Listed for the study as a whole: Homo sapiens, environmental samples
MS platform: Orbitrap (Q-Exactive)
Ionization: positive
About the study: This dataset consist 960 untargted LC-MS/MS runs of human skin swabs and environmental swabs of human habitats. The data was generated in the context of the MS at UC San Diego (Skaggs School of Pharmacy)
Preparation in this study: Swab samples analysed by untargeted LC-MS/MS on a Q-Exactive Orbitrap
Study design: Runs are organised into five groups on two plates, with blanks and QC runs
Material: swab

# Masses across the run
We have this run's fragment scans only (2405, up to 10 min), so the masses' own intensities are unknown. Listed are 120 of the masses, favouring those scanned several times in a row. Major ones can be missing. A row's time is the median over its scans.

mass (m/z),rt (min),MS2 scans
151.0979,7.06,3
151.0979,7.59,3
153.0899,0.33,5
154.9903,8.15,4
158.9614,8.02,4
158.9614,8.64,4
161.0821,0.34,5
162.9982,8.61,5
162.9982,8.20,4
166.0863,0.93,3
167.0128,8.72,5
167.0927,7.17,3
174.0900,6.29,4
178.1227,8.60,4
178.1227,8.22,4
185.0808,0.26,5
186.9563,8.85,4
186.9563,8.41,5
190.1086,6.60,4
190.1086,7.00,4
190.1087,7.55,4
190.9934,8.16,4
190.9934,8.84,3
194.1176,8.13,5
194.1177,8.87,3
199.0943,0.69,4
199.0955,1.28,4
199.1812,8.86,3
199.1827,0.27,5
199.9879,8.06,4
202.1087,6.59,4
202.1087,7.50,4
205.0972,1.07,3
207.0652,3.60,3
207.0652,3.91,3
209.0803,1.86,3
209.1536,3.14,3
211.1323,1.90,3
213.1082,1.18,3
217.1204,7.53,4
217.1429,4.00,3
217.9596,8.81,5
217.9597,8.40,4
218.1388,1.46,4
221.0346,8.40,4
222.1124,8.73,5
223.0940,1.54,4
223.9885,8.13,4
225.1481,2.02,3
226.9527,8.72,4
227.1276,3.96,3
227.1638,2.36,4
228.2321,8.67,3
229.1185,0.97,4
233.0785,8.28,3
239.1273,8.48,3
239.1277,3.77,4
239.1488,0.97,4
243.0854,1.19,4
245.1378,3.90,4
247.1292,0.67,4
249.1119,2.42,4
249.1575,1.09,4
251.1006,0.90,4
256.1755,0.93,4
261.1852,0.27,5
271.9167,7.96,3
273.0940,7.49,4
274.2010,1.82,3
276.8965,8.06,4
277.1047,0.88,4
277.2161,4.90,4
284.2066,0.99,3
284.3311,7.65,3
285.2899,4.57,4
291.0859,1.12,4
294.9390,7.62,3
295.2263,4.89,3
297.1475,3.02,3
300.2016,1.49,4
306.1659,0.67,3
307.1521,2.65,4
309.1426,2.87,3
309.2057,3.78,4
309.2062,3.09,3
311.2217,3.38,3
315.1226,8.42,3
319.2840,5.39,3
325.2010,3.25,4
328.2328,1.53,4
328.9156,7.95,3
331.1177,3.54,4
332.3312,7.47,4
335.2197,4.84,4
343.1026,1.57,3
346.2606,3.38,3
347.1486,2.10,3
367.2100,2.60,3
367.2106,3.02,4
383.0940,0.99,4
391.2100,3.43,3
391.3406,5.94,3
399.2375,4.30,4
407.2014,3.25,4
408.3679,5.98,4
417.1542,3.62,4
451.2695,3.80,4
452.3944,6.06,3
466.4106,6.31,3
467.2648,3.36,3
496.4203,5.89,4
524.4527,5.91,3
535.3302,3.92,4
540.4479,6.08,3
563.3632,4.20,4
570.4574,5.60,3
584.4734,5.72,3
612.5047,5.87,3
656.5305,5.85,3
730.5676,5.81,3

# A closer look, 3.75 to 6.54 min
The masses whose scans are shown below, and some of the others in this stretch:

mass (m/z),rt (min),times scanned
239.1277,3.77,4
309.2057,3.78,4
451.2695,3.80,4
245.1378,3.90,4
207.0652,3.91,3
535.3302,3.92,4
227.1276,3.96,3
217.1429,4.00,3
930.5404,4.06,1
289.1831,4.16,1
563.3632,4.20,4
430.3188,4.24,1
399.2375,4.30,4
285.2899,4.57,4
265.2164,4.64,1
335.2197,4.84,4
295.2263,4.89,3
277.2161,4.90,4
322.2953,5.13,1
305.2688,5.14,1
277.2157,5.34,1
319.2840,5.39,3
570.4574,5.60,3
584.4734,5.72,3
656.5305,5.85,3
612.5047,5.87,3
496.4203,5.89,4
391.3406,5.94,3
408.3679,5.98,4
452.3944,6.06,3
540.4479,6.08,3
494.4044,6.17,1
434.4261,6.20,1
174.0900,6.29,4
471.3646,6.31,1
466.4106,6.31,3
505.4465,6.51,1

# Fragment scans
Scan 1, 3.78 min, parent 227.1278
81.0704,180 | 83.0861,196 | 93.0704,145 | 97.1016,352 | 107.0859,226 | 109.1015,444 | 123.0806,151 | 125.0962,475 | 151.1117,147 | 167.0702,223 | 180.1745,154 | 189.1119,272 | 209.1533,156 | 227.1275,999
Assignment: Ion formula C12H19O4+; adduct and structure open. Possibly formed in the source.

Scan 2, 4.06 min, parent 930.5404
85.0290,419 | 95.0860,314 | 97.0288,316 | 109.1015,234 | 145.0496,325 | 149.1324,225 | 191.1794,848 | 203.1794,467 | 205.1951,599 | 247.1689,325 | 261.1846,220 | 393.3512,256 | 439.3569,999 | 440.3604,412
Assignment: Peaks explained: 439.3569 C30H47O2+, 247.1689 C16H23O2+, 205.1951 C15H25+, 203.1794 C15H23+, 191.1794 C14H23+, 85.0290 C4H5O2+. Tentatively Nudicaucin B, CC1(C)CCC2(C(=O)OC3OC(CO)C(O)C(O)C3O)CCC3(C)C(=CCC4C5(C)CCC(OC6OCC(O)C(OC7OC(CO)C(O)C(O)C7O)C6O)C(C)(C)C5CCC43C)C2C1 or a related isomer (C47H76O17, [M+NH4]+). Likely class: Prenol lipids.

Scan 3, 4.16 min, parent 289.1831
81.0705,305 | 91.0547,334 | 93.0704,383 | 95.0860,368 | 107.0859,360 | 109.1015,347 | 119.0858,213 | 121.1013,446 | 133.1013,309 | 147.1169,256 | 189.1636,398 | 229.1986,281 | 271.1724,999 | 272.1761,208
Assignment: Peaks explained: 271.1724 C15H27O2S+, 121.1013 C9H13+. Formula only (level 4): ion C15H29O3S+; adduct uncertain.

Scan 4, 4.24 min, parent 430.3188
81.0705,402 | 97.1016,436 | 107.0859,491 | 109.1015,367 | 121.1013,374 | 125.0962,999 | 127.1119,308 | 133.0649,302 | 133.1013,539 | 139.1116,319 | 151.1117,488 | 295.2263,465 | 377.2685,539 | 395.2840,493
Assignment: Fragment formulas: 377.2685 C23H37O4+, 133.1013 C10H13+, 107.0859 C8H11+. Ion formula C23H44NO6+; adduct and structure open.

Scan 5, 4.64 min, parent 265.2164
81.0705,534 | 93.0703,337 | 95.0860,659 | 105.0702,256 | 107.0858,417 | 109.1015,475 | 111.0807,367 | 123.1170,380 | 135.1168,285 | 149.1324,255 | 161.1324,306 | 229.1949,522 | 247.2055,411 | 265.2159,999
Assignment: Ion formula C17H29O2+; adduct and structure open. This scan alone may not settle the call.

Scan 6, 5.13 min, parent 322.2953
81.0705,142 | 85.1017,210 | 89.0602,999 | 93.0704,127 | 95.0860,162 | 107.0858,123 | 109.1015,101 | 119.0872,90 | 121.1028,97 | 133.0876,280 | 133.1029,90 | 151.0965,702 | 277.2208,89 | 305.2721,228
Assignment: Fragment formulas: 151.0965 C6H15O4+, 95.0860 C7H11+, 85.1017 C6H13+. C17H40NO4+; most likely C17H36O4 as [M+NH4]+. No structure assigned. Likely class: Organooxygen compounds.
Chance of each structure for C17H36O4 [M+NH4]+: 2-[2-(2-undecoxyethoxy)ethoxy]ethanol, CCCCCCCCCCCOCCOCCOCCO: 0.47; something else: 0.53

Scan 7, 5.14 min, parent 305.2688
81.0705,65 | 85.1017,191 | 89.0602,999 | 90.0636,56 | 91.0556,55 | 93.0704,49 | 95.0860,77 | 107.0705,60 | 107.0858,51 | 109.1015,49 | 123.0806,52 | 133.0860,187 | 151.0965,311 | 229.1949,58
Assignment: Elutes with scan 6, and the two masses fit one molecule, C17H36O4, as [M+NH4]+ there and [M+H]+ here. Peaks explained: 151.0965 C6H15O4+, 85.1017 C6H13+. Tentatively 2-[2-(2-undecoxyethoxy)ethoxy]ethanol, CCCCCCCCCCCOCCOCCOCCO or a related isomer (C17H36O4, [M+H]+). Likely class: Organooxygen compounds.

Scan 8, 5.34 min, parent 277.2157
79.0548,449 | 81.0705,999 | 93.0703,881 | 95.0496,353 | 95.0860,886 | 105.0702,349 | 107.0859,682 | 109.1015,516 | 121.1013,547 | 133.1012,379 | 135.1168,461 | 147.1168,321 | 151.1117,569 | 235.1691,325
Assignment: Fragment formulas: 95.0860 C7H11+, 93.0703 C7H9+, 81.0705 C6H9+. Level 3: C18H28O2 | [M+H]+ | FA 18:4 or isomer. Compound class: fatty acid.

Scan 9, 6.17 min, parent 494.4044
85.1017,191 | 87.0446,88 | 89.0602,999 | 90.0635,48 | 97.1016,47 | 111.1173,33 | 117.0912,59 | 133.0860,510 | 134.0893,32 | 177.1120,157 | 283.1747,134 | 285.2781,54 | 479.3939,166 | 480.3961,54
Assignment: Assigned product ions: 285.2781 C18H37O2+, 283.1747 C12H27O7+, 117.0912 C6H13O2+, 97.1016 C7H13+, 87.0446 C4H7O2+, 85.1017 C6H13+. C26H56NO7+; most likely C26H52O7 as [M+NH4]+. No structure assigned.

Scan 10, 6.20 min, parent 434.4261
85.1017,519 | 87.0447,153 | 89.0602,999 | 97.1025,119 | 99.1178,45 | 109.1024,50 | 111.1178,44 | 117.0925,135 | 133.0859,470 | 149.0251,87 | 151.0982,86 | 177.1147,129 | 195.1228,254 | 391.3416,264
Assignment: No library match. No formula scored well. By mass alone: 133.0859 C6H13O3+, 89.0602 C4H9O2+, 87.0447 C4H7O2+, 85.1017 C6H13+. Possible markers: 133.0859 (polyethylene glycol unit), 89.0602 (polyethylene glycol unit).

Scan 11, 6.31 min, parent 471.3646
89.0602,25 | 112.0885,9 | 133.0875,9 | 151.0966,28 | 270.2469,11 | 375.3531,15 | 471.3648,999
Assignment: C25H52NaO6+; most likely C25H52O6 as [M+Na]+. No structure assigned. Likely class: Organooxygen compounds. This ion alone may not settle the call.

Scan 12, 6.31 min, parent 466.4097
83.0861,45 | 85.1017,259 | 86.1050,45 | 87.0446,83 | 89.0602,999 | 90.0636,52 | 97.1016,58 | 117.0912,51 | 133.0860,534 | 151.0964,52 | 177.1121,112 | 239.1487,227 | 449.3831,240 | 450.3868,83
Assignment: Appears at about the same time as scan 11, and the two masses fit one molecule, C25H52O6, as [M+Na]+ there and [M+NH4]+ here. Peaks explained: 449.3831 C25H53O6+, 239.1487 C10H23O6+, 151.0964 C6H15O4+, 97.1016 C7H13+, 87.0446 C4H7O2+, 85.1017 C6H13+. Tentatively CCCCCCCCCCCCCCCOCCOCCOCCOCCOCCO or a related isomer (C25H52O6, [M+NH4]+). Likely class: Organooxygen compounds.

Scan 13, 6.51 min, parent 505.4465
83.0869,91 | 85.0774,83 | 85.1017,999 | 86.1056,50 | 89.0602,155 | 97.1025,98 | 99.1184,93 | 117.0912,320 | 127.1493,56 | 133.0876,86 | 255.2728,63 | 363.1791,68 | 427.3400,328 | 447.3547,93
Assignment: Best ion formula, uncertain: C29H61O6+. This ion alone may not settle the call.

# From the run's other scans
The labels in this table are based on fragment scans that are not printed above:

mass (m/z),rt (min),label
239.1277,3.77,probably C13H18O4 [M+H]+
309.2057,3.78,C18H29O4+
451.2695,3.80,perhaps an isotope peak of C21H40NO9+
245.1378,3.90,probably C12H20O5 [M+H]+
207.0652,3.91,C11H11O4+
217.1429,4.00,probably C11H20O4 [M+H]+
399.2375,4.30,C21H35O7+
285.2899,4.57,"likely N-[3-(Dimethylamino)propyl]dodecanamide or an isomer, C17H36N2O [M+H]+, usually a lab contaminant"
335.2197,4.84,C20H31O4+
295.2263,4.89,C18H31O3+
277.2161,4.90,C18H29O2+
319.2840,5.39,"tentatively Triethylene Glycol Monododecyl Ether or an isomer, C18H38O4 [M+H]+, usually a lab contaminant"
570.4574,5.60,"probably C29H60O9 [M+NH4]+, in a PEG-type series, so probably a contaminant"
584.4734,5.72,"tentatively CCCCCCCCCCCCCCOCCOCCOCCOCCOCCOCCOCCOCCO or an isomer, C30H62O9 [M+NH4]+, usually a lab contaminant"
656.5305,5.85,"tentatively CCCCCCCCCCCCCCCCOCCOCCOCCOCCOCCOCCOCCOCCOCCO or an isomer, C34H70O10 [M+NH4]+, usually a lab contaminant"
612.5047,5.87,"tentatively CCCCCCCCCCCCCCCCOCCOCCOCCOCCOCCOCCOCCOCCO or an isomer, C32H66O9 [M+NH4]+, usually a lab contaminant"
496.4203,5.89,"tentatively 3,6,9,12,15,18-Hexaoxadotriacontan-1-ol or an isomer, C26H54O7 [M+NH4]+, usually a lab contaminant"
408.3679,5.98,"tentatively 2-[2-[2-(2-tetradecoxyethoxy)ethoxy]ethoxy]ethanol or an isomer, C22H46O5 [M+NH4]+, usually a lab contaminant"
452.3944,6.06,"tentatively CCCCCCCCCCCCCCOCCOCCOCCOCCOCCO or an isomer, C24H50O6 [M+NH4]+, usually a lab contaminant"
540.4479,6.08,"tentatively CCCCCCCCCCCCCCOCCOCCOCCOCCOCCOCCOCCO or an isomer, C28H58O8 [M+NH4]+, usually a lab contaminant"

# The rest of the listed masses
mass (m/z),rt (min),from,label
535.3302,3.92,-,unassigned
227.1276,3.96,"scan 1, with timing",probably [M+H-H2O]+ of the molecule that gives 245.1378 (C12H20O5)
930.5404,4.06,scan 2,"tentatively Nudicaucin B or an isomer, C47H76O17 [M+NH4]+"
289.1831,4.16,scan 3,C15H29O3S+
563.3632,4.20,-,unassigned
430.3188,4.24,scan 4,C23H44NO6+
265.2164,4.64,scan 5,probably C17H29O2+
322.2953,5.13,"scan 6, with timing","probably [M+NH4]+ of the molecule that gives 305.2688 (tentatively 2-[2-(2-undecoxyethoxy)ethoxy]ethanol or an isomer), usually a lab contaminant"
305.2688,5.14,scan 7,"tentatively 2-[2-(2-undecoxyethoxy)ethoxy]ethanol or an isomer, C17H36O4 [M+H]+, usually a lab contaminant"
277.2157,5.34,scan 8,"tentatively FA 18:4 or an isomer, C18H28O2 [M+H]+"
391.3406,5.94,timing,"probably [M+H]+ of the molecule that gives 408.3679 (C22H46O5), usually a lab contaminant"
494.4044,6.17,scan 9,probably C26H52O7 [M+NH4]+
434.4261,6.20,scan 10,unassigned
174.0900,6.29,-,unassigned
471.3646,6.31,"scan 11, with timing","probably [M+Na]+ of the molecule that gives 466.4106 (tentatively CCCCCCCCCCCCCCCOCCOCCOCCOCCOCCO or an isomer), usually a lab contaminant"
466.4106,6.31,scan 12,"tentatively CCCCCCCCCCCCCCCOCCOCCOCCOCCOCCO or an isomer, C25H52O6 [M+NH4]+, usually a lab contaminant"
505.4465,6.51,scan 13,tentatively C29H61O6+

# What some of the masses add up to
- At 3.90 min, 2 masses probably come from one molecule, C12H20O5: 245.1378 [M+H]+ and 227.1276 [M+H-H2O]+.
- At 5.14 min, 2 masses probably come from one molecule, tentatively 2-[2-(2-undecoxyethoxy)ethoxy]ethanol or an isomer (C17H36O4), usually a lab contaminant: 305.2688 [M+H]+ and 322.2953 [M+NH4]+.
- At 5.98 min, 2 masses probably come from one molecule, tentatively 2-[2-[2-(2-tetradecoxyethoxy)ethoxy]ethoxy]ethanol or an isomer (C22H46O5), usually a lab contaminant: 408.3679 [M+NH4]+ and 391.3406 [M+H]+.
- At 6.31 min, 2 masses probably come from one molecule, tentatively CCCCCCCCCCCCCCCOCCOCCOCCOCCOCCO or an isomer (C25H52O6), usually a lab contaminant: 466.4106 [M+NH4]+ and 471.3646 [M+Na]+.